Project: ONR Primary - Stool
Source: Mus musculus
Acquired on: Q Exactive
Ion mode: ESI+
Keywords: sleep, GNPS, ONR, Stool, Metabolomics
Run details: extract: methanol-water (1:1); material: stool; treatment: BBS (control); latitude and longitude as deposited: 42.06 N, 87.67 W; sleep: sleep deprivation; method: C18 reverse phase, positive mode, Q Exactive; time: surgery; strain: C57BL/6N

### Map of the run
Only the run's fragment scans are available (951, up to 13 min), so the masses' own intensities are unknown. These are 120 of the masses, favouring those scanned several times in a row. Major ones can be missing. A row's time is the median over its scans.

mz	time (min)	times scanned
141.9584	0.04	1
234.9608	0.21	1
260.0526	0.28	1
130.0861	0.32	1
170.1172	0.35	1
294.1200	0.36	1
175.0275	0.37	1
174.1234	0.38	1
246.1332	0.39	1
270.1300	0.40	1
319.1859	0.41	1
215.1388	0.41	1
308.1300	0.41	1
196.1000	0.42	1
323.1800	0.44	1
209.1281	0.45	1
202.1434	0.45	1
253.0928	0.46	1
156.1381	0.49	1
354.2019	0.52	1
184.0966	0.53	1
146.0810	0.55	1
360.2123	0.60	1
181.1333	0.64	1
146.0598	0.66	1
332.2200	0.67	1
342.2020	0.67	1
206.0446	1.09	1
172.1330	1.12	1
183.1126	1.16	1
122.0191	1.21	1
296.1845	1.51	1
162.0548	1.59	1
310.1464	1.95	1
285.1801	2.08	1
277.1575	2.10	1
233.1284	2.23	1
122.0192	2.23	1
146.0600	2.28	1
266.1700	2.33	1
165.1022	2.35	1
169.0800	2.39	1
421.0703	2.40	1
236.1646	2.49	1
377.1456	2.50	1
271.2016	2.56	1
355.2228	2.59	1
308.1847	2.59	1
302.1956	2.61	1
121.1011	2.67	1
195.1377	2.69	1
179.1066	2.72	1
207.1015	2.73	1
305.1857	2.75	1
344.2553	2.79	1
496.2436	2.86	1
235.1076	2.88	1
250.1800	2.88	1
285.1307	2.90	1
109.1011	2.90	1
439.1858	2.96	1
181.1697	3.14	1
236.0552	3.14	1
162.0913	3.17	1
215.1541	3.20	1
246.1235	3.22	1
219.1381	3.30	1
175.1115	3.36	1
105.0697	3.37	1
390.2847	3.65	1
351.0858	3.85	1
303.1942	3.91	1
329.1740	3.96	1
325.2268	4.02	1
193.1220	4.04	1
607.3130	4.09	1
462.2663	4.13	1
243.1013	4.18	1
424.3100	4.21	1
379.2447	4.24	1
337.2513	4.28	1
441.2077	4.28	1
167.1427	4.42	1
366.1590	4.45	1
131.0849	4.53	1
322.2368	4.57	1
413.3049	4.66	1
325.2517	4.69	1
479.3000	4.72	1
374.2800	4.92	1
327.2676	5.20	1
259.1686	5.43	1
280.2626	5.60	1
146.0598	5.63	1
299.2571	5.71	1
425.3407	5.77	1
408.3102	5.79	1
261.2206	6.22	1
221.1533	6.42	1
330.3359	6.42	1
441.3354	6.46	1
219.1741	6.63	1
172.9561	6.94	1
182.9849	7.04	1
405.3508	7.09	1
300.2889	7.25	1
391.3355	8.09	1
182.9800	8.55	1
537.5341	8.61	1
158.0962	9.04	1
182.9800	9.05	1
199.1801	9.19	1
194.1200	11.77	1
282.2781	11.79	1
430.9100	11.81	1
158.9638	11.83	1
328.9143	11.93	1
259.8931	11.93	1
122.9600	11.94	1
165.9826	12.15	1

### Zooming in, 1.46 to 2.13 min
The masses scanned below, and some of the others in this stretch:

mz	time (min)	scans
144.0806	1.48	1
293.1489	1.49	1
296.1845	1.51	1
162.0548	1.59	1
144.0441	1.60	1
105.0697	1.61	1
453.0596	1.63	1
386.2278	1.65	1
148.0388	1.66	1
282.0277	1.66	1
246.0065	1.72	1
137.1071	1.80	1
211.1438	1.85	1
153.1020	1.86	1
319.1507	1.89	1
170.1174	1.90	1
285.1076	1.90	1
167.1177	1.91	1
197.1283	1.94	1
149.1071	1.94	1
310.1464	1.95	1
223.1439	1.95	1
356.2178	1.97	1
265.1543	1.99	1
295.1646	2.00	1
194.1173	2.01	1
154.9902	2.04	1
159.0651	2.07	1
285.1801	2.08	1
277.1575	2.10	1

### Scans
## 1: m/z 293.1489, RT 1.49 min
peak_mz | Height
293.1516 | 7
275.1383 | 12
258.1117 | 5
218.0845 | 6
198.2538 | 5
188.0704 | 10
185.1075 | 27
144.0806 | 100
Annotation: Likely formula C15H20N2O4 ([M+H]+, ion C15H21N2O4+).
Possible structures for C15H20N2O4 [M+H]+ (probability): 2-[2-(1H-indol-3-yl)ethylamino]oxane-3,4,5-triol, OC1COC(NCCc2c[nH]c3ccccc23)C(O)C1O (0.08) | OCC(O)C(O)C(O)C1NCCc2c1[nH]c1ccccc21 (in silico) (0.08) | none of these (0.84)
Peak formulas, by exact mass: 293.1516 = C15H21N2O4+ (precursor) | 275.1383 = C15H19N2O3+ loss of H2O | 258.1117 = C15H16NO3+ loss of H2O + NH3 | 188.0704 = C11H10NO2+ loss of C4H11NO2 | 185.1075 = C12H13N2+ loss of C3H8O4 | 144.0806 = C10H10N+ loss of C5H11NO4

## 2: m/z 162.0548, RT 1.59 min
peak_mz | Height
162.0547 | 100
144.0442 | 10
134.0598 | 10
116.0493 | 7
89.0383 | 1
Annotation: Likely formula C9H7NO2 ([M+H]+, ion C9H8NO2+). Likely class: Quinolines and derivatives.
Peak formulas, by exact mass: 162.0547 = C9H8NO2+ (precursor) | 144.0442 = C9H6NO+ loss of H2O | 134.0598 = C8H8NO+ loss of CO | 116.0493 = C8H6N+ loss of CH2O2 | 89.0383 = C7H5+ loss of C2H3NO2

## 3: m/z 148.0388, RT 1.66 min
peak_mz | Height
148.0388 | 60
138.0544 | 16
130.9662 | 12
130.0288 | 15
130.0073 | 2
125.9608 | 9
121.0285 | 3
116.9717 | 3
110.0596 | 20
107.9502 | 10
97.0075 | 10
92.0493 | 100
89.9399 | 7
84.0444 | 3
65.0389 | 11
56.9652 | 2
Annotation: Ion formula C8H6NO2+; adduct and structure open.
Possible structures for C8H7NO3 [M+H-H2O]+ (probability): Formylanthranilic acid, O=CNc1ccccc1C(=O)O (0.24) | Isatinic acid, Nc1ccccc1C(=O)C(=O)O (0.03) | none of these (0.73)
Peak formulas, by exact mass: 148.0388 = C8H6NO2+ (precursor) | 92.0493 = C6H6N+ loss of C2O2 | 65.0389 = C5H5+ loss of C3HNO2

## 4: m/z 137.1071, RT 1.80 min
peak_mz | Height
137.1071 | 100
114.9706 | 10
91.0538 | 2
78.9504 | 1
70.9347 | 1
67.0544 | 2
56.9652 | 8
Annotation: Ion formula probably C8H13N2+. This ion alone may not settle the call.

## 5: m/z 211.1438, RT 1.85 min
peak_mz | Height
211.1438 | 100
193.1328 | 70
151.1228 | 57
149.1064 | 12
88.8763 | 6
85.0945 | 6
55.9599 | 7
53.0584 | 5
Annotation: Likely formula C11H18N2O2 ([M+H]+, ion C11H19N2O2+).
Peak formulas, by exact mass: 211.1438 = C11H19N2O2+ (precursor) | 193.1328 = C11H17N2O+ loss of H2O | 151.1228 = C9H15N2+ loss of C2H4O2 | 149.1064 = C9H13N2+ loss of C2H6O2

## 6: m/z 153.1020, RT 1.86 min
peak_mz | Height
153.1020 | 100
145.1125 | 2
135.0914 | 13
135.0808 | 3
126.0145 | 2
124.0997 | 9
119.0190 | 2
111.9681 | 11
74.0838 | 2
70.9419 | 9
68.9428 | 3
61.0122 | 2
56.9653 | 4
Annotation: Likely formula C8H12N2O ([M+H]+, ion C8H13N2O+).

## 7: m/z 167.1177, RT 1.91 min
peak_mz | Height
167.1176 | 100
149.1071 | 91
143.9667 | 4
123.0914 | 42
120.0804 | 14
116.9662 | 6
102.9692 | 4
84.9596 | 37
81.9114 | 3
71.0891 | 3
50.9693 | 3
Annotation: Likely formula C9H14N2O ([M+H]+, ion C9H15N2O+).
Peak formulas, by exact mass: 167.1176 = C9H15N2O+ (precursor) | 149.1071 = C9H13N2+ loss of H2O | 123.0914 = C7H11N2+ loss of C2H4O | 120.0804 = C8H10N+ loss of CH5NO

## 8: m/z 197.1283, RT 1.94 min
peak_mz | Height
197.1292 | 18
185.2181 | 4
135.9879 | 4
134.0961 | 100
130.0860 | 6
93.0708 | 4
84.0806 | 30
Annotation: Likely alpha-Amino-1H-pyrrole-1-hexanoic acid, NC(CCCCn1cccc1)C(=O)O (C10H16N2O2, [M+H]+).
Possible structures for C10H16N2O2 [M+H]+ (probability): alpha-Amino-1H-pyrrole-1-hexanoic acid, NC(CCCCn1cccc1)C(=O)O (0.71) | none of these (0.29)
Peak formulas, by exact mass: 197.1292 = C10H17N2O2+ (precursor) | 134.0961 = C9H12N+ loss of CH5NO2 | 130.0860 = C6H12NO2+ (*CCCCC(N)C(=O)O) | 84.0806 = C5H10N+ loss of C5H7NO2

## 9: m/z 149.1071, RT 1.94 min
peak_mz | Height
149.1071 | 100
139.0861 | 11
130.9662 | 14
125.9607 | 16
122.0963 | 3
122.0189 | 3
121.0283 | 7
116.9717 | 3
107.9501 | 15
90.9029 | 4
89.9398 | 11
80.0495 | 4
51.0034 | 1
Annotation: Ion formula C9H13N2+; adduct and structure open. This ion alone may not settle the call.

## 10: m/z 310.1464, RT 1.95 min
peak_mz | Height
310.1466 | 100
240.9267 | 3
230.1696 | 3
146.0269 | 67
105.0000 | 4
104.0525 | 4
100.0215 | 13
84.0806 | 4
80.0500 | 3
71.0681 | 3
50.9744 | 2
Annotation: Ion formula probably C16H24NO3S+. This scan alone may not settle the call.
Peak formulas, by exact mass: 310.1466 = C16H24NO3S+ (precursor) | 146.0269 = C5H8NO2S+ loss of C11H16O | 105.0000 = C3H5O2S+ | 104.0525 = C4H10NS+ | 100.0215 = C4H6NS+ | 84.0806 = C5H10N+ | 80.0500 = C5H6N+

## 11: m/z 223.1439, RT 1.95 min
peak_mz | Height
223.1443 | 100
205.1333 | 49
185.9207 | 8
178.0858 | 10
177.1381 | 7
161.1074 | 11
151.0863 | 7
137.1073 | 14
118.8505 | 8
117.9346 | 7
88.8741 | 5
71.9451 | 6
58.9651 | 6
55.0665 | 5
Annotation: Ion formula C12H19N2O2+; adduct and structure open.
Peak formulas, by exact mass: 223.1443 = C12H19N2O2+ (precursor) | 205.1333 = C12H17N2O+ loss of H2O | 178.0858 = C10H12NO2+ loss of C2H7N | 177.1381 = C11H17N2+ loss of CH2O2 | 161.1074 = C10H13N2+ loss of C2H6O2 | 151.0863 = C8H11N2O+ loss of C4H8O | 137.1073 = C8H13N2+ loss of C4H6O2

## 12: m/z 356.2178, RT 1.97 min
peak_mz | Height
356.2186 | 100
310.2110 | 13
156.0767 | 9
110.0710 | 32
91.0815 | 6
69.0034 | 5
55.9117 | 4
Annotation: Likely formula C17H29N3O5 ([M+H]+, ion C17H30N3O5+). This scan alone may not settle the call.
Peak formulas, by exact mass: 356.2186 = C17H30N3O5+ (precursor) | 310.2110 = C16H28N3O3+ loss of CH2O2 | 156.0767 = C6H10N3O2+ | 110.0710 = C5H8N3+

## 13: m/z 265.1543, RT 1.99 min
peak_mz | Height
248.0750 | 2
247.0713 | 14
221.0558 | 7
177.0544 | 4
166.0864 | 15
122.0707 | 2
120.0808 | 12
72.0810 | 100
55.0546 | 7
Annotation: [M+H]+ of C14H20N2O3; probably Valylphenylalanine, CC(C)C(N)C(=O)NC(Cc1ccccc1)C(=O)O or a near isomer.
Possible structures for C14H20N2O3 [M+H]+ (probability): Valylphenylalanine, CC(C)C(N)C(=O)NC(Cc1ccccc1)C(=O)O (0.46) | none of these (0.54)
Peak formulas, by exact mass: 166.0864 = C9H12NO2+ loss of C5H9NO | 120.0808 = C8H10N+ loss of C6H11NO3 | 72.0810 = C4H10N+ loss of C10H11NO3 | 55.0546 = C4H7+

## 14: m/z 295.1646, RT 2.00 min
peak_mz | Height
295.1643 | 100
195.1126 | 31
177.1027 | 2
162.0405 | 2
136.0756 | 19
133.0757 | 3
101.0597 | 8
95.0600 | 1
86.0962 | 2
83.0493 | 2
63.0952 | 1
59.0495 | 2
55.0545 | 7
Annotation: Ion formula C15H23N2O4+; adduct and structure open.
Peak formulas, by exact mass: 295.1643 = C15H23N2O4+ (precursor) | 195.1126 = C10H15N2O2+ loss of C5H8O2 | 177.1027 = C10H13N2O+ loss of C5H10O3 | 136.0756 = C8H10NO+ loss of C7H13NO3 | 133.0757 = C8H9N2+ loss of C7H14O4 | 101.0597 = C5H9O2+ loss of C10H14N2O2 | 95.0600 = C5H7N2+ | 86.0962 = C5H12N+ | 83.0493 = C5H7O+ | 59.0495 = C3H7O+ | 55.0545 = C4H7+

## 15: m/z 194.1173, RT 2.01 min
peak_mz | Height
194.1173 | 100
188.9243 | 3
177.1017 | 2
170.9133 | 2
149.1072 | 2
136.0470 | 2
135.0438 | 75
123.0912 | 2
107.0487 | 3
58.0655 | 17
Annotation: [M]+ of C11H16NO2; a weak lead is (4-carboxyphenyl)methyl-trimethylazanium, C[N+](C)(C)Cc1ccc(C(=O)O)cc1 or something close to it.
Possible structures for C11H16NO2 [M]+ (probability): (4-carboxyphenyl)methyl-trimethylazanium, C[N+](C)(C)Cc1ccc(C(=O)O)cc1 (0.50) | (3-carboxyphenyl)methyl-trimethylazanium, C[N+](C)(C)Cc1cccc(C(=O)O)c1 (0.06) | none of these (0.44)
Peak formulas, by exact mass: 194.1173 = C11H16NO2+ (precursor) | 135.0438 = C8H7O2+ loss of C3H9N | 58.0655 = C3H8N+ loss of C8H8O2

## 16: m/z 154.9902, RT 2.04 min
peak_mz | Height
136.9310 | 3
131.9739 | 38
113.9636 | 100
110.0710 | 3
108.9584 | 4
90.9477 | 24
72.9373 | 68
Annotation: Likely inorganic or metal-containing ion.

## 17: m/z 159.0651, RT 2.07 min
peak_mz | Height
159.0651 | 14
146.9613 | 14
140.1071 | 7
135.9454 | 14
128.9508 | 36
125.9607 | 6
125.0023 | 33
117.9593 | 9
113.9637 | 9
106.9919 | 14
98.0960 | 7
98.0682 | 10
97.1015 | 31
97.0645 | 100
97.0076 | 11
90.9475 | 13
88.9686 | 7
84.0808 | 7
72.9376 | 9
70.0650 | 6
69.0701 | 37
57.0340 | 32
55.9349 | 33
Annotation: Ion formula probably C7H11O4+. This scan alone may not settle the call.

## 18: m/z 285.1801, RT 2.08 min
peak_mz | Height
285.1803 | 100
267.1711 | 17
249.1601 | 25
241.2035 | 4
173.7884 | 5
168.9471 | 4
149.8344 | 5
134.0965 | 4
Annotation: Likely formula C14H24N2O4 ([M+H]+, ion C14H25N2O4+).
Possible structures for C14H24N2O4 [M+H]+ (probability): OCCN(CCO)c1ccccc1N(CCO)CCO (0.30) | CC(C)(C)CCc1nc2n(c1CO)CC(O)C(O)C2O (0.06) | CC(C)(C)CCc1cn2c(n1)C(O)C(O)C(O)C2CO (0.05) | none of these (0.59)
Peak formulas, by exact mass: 285.1803 = C14H25N2O4+ (precursor) | 267.1711 = C14H23N2O3+ loss of H2O | 249.1601 = C14H21N2O2+ loss of 2 H2O | 134.0965 = C9H12N+ loss of C5H13NO4

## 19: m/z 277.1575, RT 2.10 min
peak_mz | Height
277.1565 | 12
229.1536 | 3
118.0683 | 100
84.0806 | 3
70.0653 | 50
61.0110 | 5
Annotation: Likely formula C12H24N2O3S ([M+H]+, ion C12H25N2O3S+).
Peak formulas, by exact mass: 277.1565 = C12H25N2O3S+ (precursor) | 118.0683 = C5H12NS+ loss of C7H13NO3 | 70.0653 = C4H8N+ | 61.0110 = C2H5S+

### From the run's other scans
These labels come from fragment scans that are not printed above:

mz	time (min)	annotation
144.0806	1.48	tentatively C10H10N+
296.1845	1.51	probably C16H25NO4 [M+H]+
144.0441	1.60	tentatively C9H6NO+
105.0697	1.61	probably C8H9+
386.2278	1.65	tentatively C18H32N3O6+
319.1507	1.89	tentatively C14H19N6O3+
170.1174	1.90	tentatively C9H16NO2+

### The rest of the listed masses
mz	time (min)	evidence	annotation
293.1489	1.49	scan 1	probably C15H20N2O4 [M+H]+
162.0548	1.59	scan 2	probably C9H7NO2 [M+H]+
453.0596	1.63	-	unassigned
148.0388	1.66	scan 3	C8H6NO2+
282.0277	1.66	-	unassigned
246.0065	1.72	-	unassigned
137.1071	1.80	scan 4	tentatively C8H13N2+
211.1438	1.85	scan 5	probably C11H18N2O2 [M+H]+
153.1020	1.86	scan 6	probably C8H12N2O [M+H]+
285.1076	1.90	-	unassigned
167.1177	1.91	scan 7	probably C9H14N2O [M+H]+
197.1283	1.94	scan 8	likely alpha-Amino-1H-pyrrole-1-hexanoic acid, C10H16N2O2 [M+H]+
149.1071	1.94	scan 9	probably C9H13N2+
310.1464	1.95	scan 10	tentatively C16H24NO3S+
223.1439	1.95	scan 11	C12H19N2O2+
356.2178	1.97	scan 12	probably C17H29N3O5 [M+H]+
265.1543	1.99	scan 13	likely Valylphenylalanine or an isomer, C14H20N2O3 [M+H]+
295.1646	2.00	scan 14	C15H23N2O4+
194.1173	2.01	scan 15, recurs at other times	tentatively (4-carboxyphenyl)methyl-trimethylazanium or an isomer, C11H16NO2 [M]+, usually a lab contaminant (perhaps background, or a peak's tail)
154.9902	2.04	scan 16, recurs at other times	probably an inorganic or metal-containing ion (perhaps background, or a peak's tail)
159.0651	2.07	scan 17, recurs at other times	tentatively C7H11O4+ (perhaps background, or a peak's tail)
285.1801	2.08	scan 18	probably C14H24N2O4 [M+H]+
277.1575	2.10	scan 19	probably C12H24N2O3S [M+H]+